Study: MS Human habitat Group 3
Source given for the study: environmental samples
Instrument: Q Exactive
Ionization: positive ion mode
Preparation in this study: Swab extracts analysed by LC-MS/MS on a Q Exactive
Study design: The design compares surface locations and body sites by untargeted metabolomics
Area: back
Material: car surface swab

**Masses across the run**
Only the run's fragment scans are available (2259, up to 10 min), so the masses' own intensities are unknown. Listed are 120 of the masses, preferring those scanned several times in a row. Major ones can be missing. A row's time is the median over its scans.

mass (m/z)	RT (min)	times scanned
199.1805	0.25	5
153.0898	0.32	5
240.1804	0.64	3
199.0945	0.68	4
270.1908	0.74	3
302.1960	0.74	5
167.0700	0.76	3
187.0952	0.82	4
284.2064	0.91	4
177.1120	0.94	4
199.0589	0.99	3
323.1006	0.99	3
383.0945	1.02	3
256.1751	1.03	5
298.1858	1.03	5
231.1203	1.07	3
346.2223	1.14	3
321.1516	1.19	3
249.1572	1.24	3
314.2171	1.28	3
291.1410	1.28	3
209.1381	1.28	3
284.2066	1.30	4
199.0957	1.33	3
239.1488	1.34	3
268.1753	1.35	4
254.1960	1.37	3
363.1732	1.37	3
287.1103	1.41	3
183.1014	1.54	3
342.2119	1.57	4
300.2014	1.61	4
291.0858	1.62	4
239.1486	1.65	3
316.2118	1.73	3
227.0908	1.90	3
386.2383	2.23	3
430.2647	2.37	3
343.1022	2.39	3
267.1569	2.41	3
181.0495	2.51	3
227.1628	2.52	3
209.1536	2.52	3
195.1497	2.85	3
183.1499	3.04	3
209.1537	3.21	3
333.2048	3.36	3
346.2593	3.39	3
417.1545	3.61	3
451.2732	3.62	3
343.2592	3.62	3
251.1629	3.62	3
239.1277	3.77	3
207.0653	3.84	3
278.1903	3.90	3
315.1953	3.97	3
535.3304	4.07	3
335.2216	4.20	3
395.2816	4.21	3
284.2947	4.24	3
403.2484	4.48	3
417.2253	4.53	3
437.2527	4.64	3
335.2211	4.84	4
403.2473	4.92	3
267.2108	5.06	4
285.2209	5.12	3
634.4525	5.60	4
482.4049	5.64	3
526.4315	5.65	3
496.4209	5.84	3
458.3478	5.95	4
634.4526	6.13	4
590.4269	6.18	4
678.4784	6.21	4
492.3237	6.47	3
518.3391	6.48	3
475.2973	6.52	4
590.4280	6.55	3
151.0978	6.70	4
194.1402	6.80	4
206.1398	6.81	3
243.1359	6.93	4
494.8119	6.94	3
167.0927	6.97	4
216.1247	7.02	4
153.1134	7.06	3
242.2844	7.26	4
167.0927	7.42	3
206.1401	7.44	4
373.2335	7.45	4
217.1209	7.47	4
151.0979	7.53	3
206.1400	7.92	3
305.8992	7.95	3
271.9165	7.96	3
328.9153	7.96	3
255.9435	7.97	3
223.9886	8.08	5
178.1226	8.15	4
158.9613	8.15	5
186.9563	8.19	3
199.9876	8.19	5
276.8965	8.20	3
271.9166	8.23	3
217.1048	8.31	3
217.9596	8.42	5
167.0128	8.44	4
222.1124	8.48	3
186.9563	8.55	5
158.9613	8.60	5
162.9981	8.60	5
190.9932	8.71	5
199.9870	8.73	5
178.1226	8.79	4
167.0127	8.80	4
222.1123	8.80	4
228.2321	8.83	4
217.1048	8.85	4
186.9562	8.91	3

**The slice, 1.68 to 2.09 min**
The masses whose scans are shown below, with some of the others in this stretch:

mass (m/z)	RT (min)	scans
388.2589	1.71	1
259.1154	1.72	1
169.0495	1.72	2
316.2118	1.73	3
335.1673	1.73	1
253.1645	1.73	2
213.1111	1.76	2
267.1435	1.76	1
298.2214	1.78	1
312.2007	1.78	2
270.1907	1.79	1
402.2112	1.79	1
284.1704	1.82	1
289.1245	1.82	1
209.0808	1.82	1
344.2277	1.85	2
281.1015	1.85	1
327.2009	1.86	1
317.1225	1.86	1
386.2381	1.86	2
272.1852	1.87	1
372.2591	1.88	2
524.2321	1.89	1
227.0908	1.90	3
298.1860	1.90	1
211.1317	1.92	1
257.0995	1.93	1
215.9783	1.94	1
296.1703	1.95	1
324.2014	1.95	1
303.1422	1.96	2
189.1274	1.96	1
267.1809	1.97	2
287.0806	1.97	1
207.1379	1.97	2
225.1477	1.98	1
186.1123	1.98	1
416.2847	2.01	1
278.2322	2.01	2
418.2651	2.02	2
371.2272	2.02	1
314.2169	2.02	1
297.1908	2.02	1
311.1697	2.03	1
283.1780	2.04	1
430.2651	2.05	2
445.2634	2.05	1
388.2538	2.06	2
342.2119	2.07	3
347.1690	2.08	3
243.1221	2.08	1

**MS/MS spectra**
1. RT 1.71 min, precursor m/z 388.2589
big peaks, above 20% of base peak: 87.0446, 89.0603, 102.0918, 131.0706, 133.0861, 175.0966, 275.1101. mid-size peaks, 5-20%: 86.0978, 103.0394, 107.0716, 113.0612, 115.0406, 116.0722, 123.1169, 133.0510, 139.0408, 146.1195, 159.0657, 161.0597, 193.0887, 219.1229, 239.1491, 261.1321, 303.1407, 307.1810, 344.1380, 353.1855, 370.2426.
Low-mass fragments fit 131.0706 C6H11O3+, 123.1169 C9H15+, 103.0394 C4H7O3+, 102.0918 C5H12NO+, 89.0603 C4H9O2+, 87.0446 C4H7O2+.

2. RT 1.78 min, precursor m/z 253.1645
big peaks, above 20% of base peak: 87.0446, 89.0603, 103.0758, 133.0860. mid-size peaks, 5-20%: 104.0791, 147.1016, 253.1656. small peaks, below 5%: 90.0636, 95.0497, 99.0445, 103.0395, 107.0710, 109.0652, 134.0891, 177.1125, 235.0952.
[M+H]+ of C11H24O6, probably 2,5,8,11,14-Pentaoxahexadecan-16-ol, COCCOCCOCCOCCOCCO. Estimated probability 0.83.
Peak assignments: 253.1656: C11H25O6+ (precursor); 177.1125: C8H17O4+ loss of C3H8O2; 147.1016: C7H15O3+ (*CCOCCOCCOC); 103.0758: C5H11O2+ (*CCOCCOC); 89.0603: C4H9O2+; 87.0446: C4H7O2+
Candidates for C11H24O6 [M+H]+, with the chance of each: 2,5,8,11,14-Pentaoxahexadecan-16-ol, COCCOCCOCCOCCOCCO 0.83; other 0.17

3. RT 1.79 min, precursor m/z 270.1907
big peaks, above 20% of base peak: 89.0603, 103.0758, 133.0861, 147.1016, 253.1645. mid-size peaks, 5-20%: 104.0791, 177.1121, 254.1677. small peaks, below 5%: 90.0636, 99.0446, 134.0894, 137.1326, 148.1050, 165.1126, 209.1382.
Elutes with scan 2, and together they fit one molecule, C11H24O6, as [M+H]+ there and [M+NH4]+ here. Best structure, with high confidence: 2,5,8,11,14-Pentaoxahexadecan-16-ol, COCCOCCOCCOCCOCCO (C11H24O6, [M+NH4]+). Estimated probability 0.95.
Peak assignments: 253.1645: C11H25O6+ loss of NH3; 177.1121: C8H17O4+; 147.1016: C7H15O3+ (*CCOCCOCCOC); 103.0758: C5H11O2+ (*CCOCCOC); 89.0603: C4H9O2+
Candidates for C11H24O6 [M+NH4]+, with the chance of each: 2,5,8,11,14-Pentaoxahexadecan-16-ol, COCCOCCOCCOCCOCCO 0.95; other 0.05

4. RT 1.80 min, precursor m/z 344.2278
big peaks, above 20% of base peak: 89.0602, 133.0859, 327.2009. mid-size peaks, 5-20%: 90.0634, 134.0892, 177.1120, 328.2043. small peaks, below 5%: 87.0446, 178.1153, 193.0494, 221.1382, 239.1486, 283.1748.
Best structure, with high confidence: heptaethylene glycol, OCCOCCOCCOCCOCCOCCOCCO (C14H30O8, [M+NH4]+). Estimated probability 0.96.
Peak assignments: 327.2009: C14H31O8+ loss of NH3; 283.1748: C12H27O7+ (*OCCOCCOCCOCCOCCOCCO); 177.1120: C8H17O4+ (*CCOCCOCCOCCO); 89.0602: C4H9O2+ (*CCOCCO)
Candidates for C14H30O8 [M+NH4]+, with the chance of each: heptaethylene glycol, OCCOCCOCCOCCOCCOCCOCCO 0.96; other 0.04

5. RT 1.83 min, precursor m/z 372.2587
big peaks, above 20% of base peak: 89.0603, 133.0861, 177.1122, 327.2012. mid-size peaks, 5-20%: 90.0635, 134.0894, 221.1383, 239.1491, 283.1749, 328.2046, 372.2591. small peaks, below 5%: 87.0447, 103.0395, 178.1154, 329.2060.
Ion C16H38NO8+, likely [M+NH4]+ of C16H34O8; structure open. Estimated probability 0.87.
Peak assignments: 372.2591: C16H38NO8+ (precursor); 327.2012: C14H31O8+ loss of C2H7N; 283.1749: C12H27O7+ loss of C4H11NO; 239.1491: C10H23O6+; 177.1122: C8H17O4+; 89.0603: C4H9O2+

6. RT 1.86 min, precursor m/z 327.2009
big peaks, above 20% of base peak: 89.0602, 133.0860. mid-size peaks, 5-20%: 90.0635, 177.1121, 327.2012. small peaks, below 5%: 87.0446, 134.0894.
Elutes with scan 4, and together they fit one molecule, C14H30O8, as [M+NH4]+ there and [M+H]+ here. So this ion is probably C14H31O8+.
Peak assignments: 327.2012: C14H31O8+ (precursor); 177.1121: C8H17O4+; 89.0602: C4H9O2+

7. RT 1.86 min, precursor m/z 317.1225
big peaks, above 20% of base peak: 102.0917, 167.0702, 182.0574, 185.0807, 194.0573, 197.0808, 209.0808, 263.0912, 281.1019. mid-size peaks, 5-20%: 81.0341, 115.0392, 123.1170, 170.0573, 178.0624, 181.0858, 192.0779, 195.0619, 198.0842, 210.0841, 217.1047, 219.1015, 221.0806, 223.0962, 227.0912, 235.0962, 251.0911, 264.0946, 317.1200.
Ion C14H21O8+, likely [M+H]+ of C14H20O8; structure open. Estimated probability 0.95.
Peak assignments: 317.1200: C14H21O8+ (precursor); 281.1019: C14H17O6+ loss of 2 H2O; 263.0912: C14H15O5+ loss of 3 H2O; 251.0911: C13H15O5+; 235.0962: C13H15O4+; 227.0912: C11H15O5+ loss of C3H6O3; 223.0962: C12H15O4+ loss of C2H6O4; 221.0806: C12H13O4+; 219.1015: C13H15O3+; 209.0808: C11H13O4+; 197.0808: C10H13O4+; 194.0573: C10H10O4+•; 185.0807: C9H13O4+; 182.0574: C9H10O4+•; 181.0858: C10H13O3+; 178.0624: C10H10O3+•; 170.0573: C8H10O4+•; 167.0702: C9H11O3+; 123.1170: C9H15+; 115.0392: C5H7O3+; 81.0341: C5H5O+

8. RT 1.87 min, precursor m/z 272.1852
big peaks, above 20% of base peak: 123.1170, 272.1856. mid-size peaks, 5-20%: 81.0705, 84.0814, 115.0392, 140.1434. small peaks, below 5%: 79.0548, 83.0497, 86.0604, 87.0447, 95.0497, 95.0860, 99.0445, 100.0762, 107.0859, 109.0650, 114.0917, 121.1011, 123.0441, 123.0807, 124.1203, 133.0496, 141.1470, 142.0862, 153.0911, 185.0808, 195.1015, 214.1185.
Ion C14H26NO4+, likely [M+H]+ of C14H25NO4; structure open. Estimated probability 0.95.
Peak assignments: 272.1856: C14H26NO4+ (precursor); 195.1015: C11H15O3+; 185.0808: C9H13O4+ loss of C5H13N; 140.1434: C9H18N+; 133.0496: C5H9O4+; 123.1170: C9H15+; 115.0392: C5H7O3+; 114.0917: C6H12NO+; 100.0762: C5H10NO+; 99.0445: C5H7O2+; 95.0860: C7H11+; 84.0814: C5H10N+; 81.0705: C6H9+
Candidates for C14H25NO4 [M+H]+, with the chance of each: CC1(C)CC(OC(=O)CCCC(=O)O)CC(C)(C)N1 0.39; COC(=O)CCC(=O)OC1CC(C)(C)NC(C)(C)C1 0.24; CC(CC(=O)OC1CC(C)(C)NC(C)(C)C1)C(=O)O 0.05; other 0.32

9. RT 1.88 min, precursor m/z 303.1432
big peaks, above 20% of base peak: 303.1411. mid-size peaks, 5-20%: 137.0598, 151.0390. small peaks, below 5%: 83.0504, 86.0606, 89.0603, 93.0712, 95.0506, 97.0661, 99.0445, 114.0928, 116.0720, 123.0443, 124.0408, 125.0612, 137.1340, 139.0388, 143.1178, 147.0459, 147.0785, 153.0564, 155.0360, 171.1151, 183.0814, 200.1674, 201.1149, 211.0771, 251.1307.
Low-mass fragments fit 123.0443 C7H7O2+, 99.0445 C5H7O2+, 89.0603 C4H9O2+, 86.0606 C4H8NO+.

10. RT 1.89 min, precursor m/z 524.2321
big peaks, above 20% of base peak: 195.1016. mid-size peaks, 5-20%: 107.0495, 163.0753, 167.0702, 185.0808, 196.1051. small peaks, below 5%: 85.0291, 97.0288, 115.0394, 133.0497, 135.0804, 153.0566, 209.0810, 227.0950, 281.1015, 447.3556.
Ion C22H38NO13+, likely [M+NH4]+ of C22H34O13; structure open. Estimated probability 1.00.
Peak assignments: 195.1016: C11H15O3+; 185.0808: C9H13O4+; 167.0702: C9H11O3+; 163.0753: C10H11O2+; 107.0495: C7H7O+; 85.0291: C4H5O2+

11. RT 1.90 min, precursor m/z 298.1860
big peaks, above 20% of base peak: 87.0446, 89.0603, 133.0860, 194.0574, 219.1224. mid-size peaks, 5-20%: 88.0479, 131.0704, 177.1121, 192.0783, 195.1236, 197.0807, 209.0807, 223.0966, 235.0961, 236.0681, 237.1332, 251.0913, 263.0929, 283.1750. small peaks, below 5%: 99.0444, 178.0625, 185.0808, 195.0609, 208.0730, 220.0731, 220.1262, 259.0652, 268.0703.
Ion C12H28NO7+, likely [M+NH4]+ of C12H24O7; structure open. Estimated probability 0.98.
Peak assignments: 237.1332: C10H21O6+ loss of C2H7NO; 219.1224: C10H19O5+; 195.1236: C8H19O5+; 185.0808: C9H13O4+; 177.1121: C8H17O4+; 131.0704: C6H11O3+; 89.0603: C4H9O2+; 87.0446: C4H7O2+
Candidates for C12H24O7 [M+NH4]+, with the chance of each: O=CCOCCOCCOCCOCCOCCO 0.09; COC(=O)CCOCCOCCOCCOCCO 0.03; other 0.88

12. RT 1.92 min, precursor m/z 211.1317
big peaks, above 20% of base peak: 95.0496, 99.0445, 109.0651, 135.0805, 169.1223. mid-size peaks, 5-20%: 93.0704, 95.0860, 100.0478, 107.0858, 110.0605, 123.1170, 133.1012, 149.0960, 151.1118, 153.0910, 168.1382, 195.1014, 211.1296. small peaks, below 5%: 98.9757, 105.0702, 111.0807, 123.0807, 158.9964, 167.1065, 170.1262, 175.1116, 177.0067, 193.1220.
Ion formula C12H19O3+; adduct and structure open. Estimated probability 1.00.
Peak assignments: 195.1014: C11H15O3+ loss of CH4; 193.1220: C12H17O2+ loss of H2O; 175.1116: C12H15O+ loss of 2 H2O; 169.1223: C10H17O2+ loss of C2H2O; 153.0910: C9H13O2+ loss of C3H6O; 151.1118: C10H15O+ loss of C2H4O2; 149.0960: C10H13O+ loss of C2H6O2; 135.0805: C9H11O+ loss of C3H8O2; 123.1170: C9H15+ loss of C3H4O3; 111.0807: C7H11O+; 109.0651: C7H9O+; 107.0858: C8H11+; 99.0445: C5H7O2+; 95.0860: C7H11+; 95.0496: C6H7O+; 93.0704: C7H9+

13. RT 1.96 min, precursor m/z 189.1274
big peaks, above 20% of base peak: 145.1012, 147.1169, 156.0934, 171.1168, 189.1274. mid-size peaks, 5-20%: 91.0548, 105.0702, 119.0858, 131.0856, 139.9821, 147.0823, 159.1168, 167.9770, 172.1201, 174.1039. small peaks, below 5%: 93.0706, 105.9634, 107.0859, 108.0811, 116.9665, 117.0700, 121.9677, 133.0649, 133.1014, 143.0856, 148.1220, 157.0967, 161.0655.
Ion formula C13H17O+; adduct and structure open. Estimated probability 1.00.
Peak assignments: 189.1274: C13H17O+ (precursor); 171.1168: C13H15+ loss of H2O; 159.1168: C12H15+ loss of CH2O; 156.0934: C12H12+•; 147.1169: C11H15+ loss of C2H2O; 145.1012: C11H13+ loss of C2H4O; 143.0856: C11H11+ loss of C2H6O; 133.0649: C9H9O+ loss of C4H8; 131.0856: C10H11+ loss of C3H6O; 119.0858: C9H11+ loss of C4H6O; 117.0700: C9H9+ loss of C4H8O; 107.0859: C8H11+ loss of C5H6O; 105.0702: C8H9+ loss of C5H8O; 93.0706: C7H9+ loss of C6H8O; 91.0548: C7H7+ loss of C6H10O

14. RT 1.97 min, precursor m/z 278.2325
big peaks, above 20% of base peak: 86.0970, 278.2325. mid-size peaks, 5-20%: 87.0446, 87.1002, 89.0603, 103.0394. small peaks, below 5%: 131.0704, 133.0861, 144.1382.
Tentative composition C14H32NO4+. Estimated probability 0.68.
Peak assignments: 278.2325: C14H32NO4+ (precursor); 131.0704: C6H11O3+; 103.0394: C4H7O3+; 87.0446: C4H7O2+; 86.0970: C5H12N+

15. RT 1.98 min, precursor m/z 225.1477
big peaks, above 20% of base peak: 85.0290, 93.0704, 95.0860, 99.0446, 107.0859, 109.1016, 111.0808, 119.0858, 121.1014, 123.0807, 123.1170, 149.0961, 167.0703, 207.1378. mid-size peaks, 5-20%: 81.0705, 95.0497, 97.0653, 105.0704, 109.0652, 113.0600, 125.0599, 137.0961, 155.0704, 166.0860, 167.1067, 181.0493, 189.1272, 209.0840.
Ion formula C13H21O3+; adduct and structure open. Estimated probability 1.00.
Peak assignments: 207.1378: C13H19O2+ loss of H2O; 189.1272: C13H17O+ loss of 2 H2O; 167.1067: C10H15O2+ loss of C3H6O; 167.0703: C9H11O3+ loss of C4H10; 155.0704: C8H11O3+ loss of C5H10; 149.0961: C10H13O+ loss of C3H8O2; 137.0961: C9H13O+ loss of C4H8O2; 125.0599: C7H9O2+; 123.1170: C9H15+; 123.0807: C8H11O+; 121.1014: C9H13+; 119.0858: C9H11+; 113.0600: C6H9O2+; 111.0808: C7H11O+; 109.1016: C8H13+; 109.0652: C7H9O+; 107.0859: C8H11+; 105.0704: C8H9+; 99.0446: C5H7O2+; 97.0653: C6H9O+; 95.0860: C7H11+; 95.0497: C6H7O+; 93.0704: C7H9+; 85.0290: C4H5O2+; 81.0705: C6H9+

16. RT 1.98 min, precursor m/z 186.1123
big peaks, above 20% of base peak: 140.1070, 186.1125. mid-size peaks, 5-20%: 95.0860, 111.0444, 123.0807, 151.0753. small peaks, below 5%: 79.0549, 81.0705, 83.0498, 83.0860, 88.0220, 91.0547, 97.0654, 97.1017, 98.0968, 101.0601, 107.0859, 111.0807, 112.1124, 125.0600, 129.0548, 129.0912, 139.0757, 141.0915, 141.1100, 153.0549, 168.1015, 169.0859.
Ion formula C9H16NO3+; adduct and structure open. Estimated probability 0.98.
Peak assignments: 186.1125: C9H16NO3+ (precursor); 169.0859: C9H13O3+ loss of NH3; 168.1015: C9H14NO2+ loss of H2O; 151.0753: C9H11O2+ loss of H2O + NH3; 141.0915: C8H13O2+ loss of CH3NO; 140.1070: C8H14NO+ loss of CH2O2; 129.0912: C7H13O2+ loss of C2H3NO; 129.0548: C6H9O3+ loss of C3H7N; 125.0600: C7H9O2+ loss of C2H7NO; 123.0807: C8H11O+ loss of CH5NO2; 112.1124: C7H14N+ loss of C2H2O3; 111.0444: C6H7O2+ loss of C3H9NO; 101.0601: C5H9O2+ loss of C4H7NO; 97.1017: C7H13+ loss of C2H3NO3; 95.0860: C7H11+ loss of C2H5NO3; 83.0498: C5H7O+; 81.0705: C6H9+
Candidates for C9H15NO3 [M+H]+, with the chance of each: 9-oxoazonane-2-carboxylic acid, O=C1CCCCCCC(C(=O)O)N1 0.19; other 0.81

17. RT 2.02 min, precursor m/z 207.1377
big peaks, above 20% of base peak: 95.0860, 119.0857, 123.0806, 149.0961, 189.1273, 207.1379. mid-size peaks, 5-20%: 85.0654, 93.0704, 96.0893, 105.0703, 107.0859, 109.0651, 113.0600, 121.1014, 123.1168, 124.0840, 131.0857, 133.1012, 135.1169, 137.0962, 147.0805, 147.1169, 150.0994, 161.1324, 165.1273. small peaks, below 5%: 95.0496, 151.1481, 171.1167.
Ion formula C13H19O2+; adduct and structure open. Estimated probability 1.00.
Peak assignments: 207.1379: C13H19O2+ (precursor); 189.1273: C13H17O+ loss of H2O; 171.1167: C13H15+ loss of 2 H2O; 165.1273: C11H17O+ loss of C2H2O; 161.1324: C12H17+ loss of CH2O2; 151.1481: C11H19+ loss of C2O2; 149.0961: C10H13O+ loss of C3H6O; 147.1169: C11H15+ loss of C2H4O2; 147.0805: C10H11O+ loss of C3H8O; 137.0962: C9H13O+ loss of C4H6O; 135.1169: C10H15+ loss of C3H4O2; 131.0857: C10H11+ loss of C3H8O2; 123.1168: C9H15+ loss of C4H4O2; 123.0806: C8H11O+ loss of C5H8O; 121.1014: C9H13+ loss of C4H6O2; 119.0857: C9H11+ loss of C4H8O2; 113.0600: C6H9O2+ loss of C7H10; 109.0651: C7H9O+ loss of C6H10O; 107.0859: C8H11+; 105.0703: C8H9+; 95.0860: C7H11+; 95.0496: C6H7O+; 93.0704: C7H9+; 85.0654: C5H9O+

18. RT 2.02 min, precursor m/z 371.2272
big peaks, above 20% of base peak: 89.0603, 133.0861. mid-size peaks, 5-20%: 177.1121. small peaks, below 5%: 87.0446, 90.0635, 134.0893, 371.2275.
Best structure, with high confidence: Octaethylene glycol, OCCOCCOCCOCCOCCOCCOCCOCCO (C16H34O9, [M+H]+). Estimated probability 0.92.
Peak assignments: 371.2275: C16H35O9+ (precursor); 177.1121: C8H17O4+ (*CCOCCOCCOCCO); 89.0603: C4H9O2+ (*CCOCCO); 87.0446: C4H7O2+
Candidates for C16H34O9 [M+H]+, with the chance of each: Octaethylene glycol, OCCOCCOCCOCCOCCOCCOCCOCCO 0.92; other 0.08

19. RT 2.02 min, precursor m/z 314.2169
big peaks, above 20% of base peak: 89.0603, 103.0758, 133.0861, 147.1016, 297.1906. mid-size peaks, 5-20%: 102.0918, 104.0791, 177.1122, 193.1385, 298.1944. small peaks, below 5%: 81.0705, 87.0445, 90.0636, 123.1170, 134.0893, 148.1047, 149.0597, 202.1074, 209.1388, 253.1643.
Ion C13H32NO7+, likely [M+NH4]+ of C13H28O7; structure open. Estimated probability 0.98.
Peak assignments: 297.1906: C13H29O7+ loss of NH3; 147.1016: C7H15O3+; 103.0758: C5H11O2+; 89.0603: C4H9O2+
Candidates for C13H28O7 [M+NH4]+, with the chance of each: hexaethylene glycol monomethyl ether, COCCOCCOCCOCCOCCOCCO 0.50; other 0.50

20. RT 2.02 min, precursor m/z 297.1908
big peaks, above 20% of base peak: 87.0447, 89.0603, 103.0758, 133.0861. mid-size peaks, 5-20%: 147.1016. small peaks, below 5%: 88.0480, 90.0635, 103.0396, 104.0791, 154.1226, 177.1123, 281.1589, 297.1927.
Appears at about the same time as scan 19, and together they fit one molecule, C13H28O7, as [M+NH4]+ there and [M+H]+ here. That would make the ion C13H29O7+.
Peak assignments: 297.1927: C13H29O7+ (precursor); 147.1016: C7H15O3+; 103.0758: C5H11O2+; 89.0603: C4H9O2+; 87.0447: C4H7O2+

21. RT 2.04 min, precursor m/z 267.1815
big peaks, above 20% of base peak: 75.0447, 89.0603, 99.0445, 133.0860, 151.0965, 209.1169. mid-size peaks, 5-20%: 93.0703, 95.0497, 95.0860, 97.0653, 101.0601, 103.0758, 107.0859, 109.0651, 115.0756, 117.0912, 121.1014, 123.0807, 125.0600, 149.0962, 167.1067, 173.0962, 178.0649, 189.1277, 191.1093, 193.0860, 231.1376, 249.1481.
Ion C12H27O6+, likely [M+H]+ of C12H26O6; structure open. Estimated probability 0.87.
Peak assignments: 167.1067: C10H15O2+; 151.0965: C6H15O4+; 149.0962: C10H13O+; 125.0600: C7H9O2+; 123.0807: C8H11O+; 121.1014: C9H13+; 117.0912: C6H13O2+; 115.0756: C6H11O2+; 109.0651: C7H9O+; 107.0859: C8H11+; 103.0758: C5H11O2+; 101.0601: C5H9O2+; 99.0445: C5H7O2+; 97.0653: C6H9O+; 95.0860: C7H11+; 95.0497: C6H7O+; 93.0703: C7H9+; 89.0603: C4H9O2+; 75.0447: C3H7O2+

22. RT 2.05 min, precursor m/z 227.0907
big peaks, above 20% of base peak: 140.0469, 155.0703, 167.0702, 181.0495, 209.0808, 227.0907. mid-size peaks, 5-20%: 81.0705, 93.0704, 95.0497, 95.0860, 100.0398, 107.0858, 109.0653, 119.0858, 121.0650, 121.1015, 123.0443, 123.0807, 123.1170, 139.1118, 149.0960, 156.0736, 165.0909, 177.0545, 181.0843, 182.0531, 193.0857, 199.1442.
Ion C11H15O5+, likely [M+H]+ of C11H14O5; structure open. Estimated probability 0.94. Likely class: Organooxygen compounds.
Peak assignments: 227.0907: C11H15O5+ (precursor); 209.0808: C11H13O4+ loss of H2O; 181.0495: C9H9O4+ loss of C2H6O; 177.0545: C10H9O3+; 167.0702: C9H11O3+ loss of C2H4O2; 165.0909: C10H13O2+ loss of CH2O3; 155.0703: C8H11O3+ loss of C3H4O2; 149.0960: C10H13O+ loss of CH2O4; 140.0469: C7H8O3+•; 139.1118: C9H15O+ loss of C2O4; 123.0807: C8H11O+; 123.0443: C7H7O2+; 121.1015: C9H13+; 121.0650: C8H9O+; 119.0858: C9H11+; 109.0653: C7H9O+; 107.0858: C8H11+; 95.0860: C7H11+; 95.0497: C6H7O+; 93.0704: C7H9+; 81.0705: C6H9+
Candidates for C11H14O5 [M+H]+, with the chance of each: COc1cc(C(=O)CCO)cc(OC)c1O 0.40; other 0.60

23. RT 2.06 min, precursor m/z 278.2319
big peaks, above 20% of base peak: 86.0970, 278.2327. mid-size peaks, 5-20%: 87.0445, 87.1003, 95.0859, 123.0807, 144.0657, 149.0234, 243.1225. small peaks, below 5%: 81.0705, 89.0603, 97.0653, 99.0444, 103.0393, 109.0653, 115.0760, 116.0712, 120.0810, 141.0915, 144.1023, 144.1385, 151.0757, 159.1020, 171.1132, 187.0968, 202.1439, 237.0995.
Low-mass fragments fit 86.0970 C5H12N+. Ranked ion formulas (unconfirmed): C14H32NO4+ 0.40.

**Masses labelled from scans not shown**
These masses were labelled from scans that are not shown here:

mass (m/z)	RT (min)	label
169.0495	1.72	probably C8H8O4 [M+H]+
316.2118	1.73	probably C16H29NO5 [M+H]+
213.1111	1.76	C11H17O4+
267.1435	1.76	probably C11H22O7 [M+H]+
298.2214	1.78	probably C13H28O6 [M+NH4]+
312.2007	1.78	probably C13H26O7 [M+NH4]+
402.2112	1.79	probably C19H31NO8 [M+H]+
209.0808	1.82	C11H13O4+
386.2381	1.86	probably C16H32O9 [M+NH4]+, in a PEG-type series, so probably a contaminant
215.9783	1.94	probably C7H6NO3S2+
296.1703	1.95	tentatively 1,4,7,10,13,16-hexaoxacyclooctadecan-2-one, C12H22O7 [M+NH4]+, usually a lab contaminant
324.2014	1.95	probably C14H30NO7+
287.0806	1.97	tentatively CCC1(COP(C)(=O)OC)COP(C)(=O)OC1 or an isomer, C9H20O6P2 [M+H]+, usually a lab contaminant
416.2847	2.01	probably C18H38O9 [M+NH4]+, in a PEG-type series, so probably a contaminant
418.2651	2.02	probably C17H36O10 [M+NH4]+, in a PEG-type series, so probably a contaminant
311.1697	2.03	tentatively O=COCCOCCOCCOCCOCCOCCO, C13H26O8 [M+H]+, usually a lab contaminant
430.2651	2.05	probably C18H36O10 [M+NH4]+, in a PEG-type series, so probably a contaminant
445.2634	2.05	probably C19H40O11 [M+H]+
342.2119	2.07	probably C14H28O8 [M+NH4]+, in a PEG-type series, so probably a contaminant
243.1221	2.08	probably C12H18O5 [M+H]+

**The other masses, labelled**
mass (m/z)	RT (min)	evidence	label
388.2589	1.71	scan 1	unknown
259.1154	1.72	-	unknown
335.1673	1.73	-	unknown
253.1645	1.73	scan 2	likely 2,5,8,11,14-Pentaoxahexadecan-16-ol, C11H24O6 [M+H]+, usually a lab contaminant
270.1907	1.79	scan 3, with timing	probably [M+NH4]+ of the molecule that gives 253.1645 (likely 2,5,8,11,14-Pentaoxahexadecan-16-ol), usually a lab contaminant
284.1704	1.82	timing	probably [M+NH4]+ of the molecule that gives 267.1435 (C11H22O7)
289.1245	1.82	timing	probably [M+Na]+ of the molecule that gives 267.1435 (C11H22O7)
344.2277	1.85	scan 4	heptaethylene glycol, C14H30O8 [M+NH4]+, usually a lab contaminant
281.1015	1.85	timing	probably [M+H-2H2O]+ of the molecule that gives 317.1225 (C14H20O8)
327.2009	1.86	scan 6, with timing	probably [M+H]+ of the molecule that gives 344.2277 (heptaethylene glycol), usually a lab contaminant
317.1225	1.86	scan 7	probably C14H20O8 [M+H]+
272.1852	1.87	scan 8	probably C14H25NO4 [M+H]+
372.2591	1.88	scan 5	probably C16H34O8 [M+NH4]+, in a PEG-type series, so probably a contaminant
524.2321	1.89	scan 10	probably C22H34O13 [M+NH4]+
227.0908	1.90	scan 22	probably C11H14O5 [M+H]+
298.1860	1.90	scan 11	probably C12H24O7 [M+NH4]+, in a PEG-type series, so probably a contaminant
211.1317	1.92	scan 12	C12H19O3+
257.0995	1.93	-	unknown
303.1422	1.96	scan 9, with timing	probably [M+Na]+ of the molecule that gives 298.1860 (C12H24O7), in a PEG-type series, so probably a contaminant
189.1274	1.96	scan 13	C13H17O+
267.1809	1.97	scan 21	probably C12H26O6 [M+H]+
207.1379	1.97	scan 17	C13H19O2+
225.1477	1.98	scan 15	C13H21O3+
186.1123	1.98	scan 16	C9H16NO3+
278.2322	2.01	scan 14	tentatively C14H32NO4+
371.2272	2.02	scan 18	Octaethylene glycol, C16H34O9 [M+H]+, usually a lab contaminant
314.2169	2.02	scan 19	probably C13H28O7 [M+NH4]+, in a PEG-type series, so probably a contaminant
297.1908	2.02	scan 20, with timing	probably [M+H]+ of the molecule that gives 314.2169 (C13H28O7), in a PEG-type series, so probably a contaminant
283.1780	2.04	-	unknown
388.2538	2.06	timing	probably [M+NH4]+ of the molecule that gives 371.2272 (Octaethylene glycol), usually a lab contaminant
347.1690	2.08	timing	probably [M+Na]+ of the molecule that gives 342.2119 (C14H28O8), in a PEG-type series, so probably a contaminant

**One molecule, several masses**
- At 1.73 min, 2 masses probably come from one molecule, likely 2,5,8,11,14-Pentaoxahexadecan-16-ol (C11H24O6), usually a lab contaminant: 253.1645 [M+H]+ and 270.1907 [M+NH4]+.
- At 1.76 min, 3 masses probably come from one molecule, C11H22O7: 267.1435 [M+H]+, 289.1245 [M+Na]+ and 284.1704 [M+NH4]+.
- At 1.85 min, 2 masses probably come from one molecule, heptaethylene glycol (C14H30O8), usually a lab contaminant: 344.2277 [M+NH4]+ and 327.2009 [M+H]+.
- At 1.86 min, 2 masses probably come from one molecule, C14H20O8: 317.1225 [M+H]+ and 281.1015 [M+H-2H2O]+.
- At 1.90 min, 2 masses probably come from one molecule, C12H24O7, in a PEG-type series, so probably a contaminant: 298.1860 [M+NH4]+ and 303.1422 [M+Na]+.
- At 2.02 min, 2 masses probably come from one molecule, Octaethylene glycol (C16H34O9), usually a lab contaminant: 371.2272 [M+H]+ and 388.2538 [M+NH4]+.
- At 2.02 min, 2 masses probably come from one molecule, C13H28O7, in a PEG-type series, so probably a contaminant: 314.2169 [M+NH4]+ and 297.1908 [M+H]+.
- At 2.07 min, 2 masses probably come from one molecule, C14H28O8, in a PEG-type series, so probably a contaminant: 342.2119 [M+NH4]+ and 347.1690 [M+Na]+.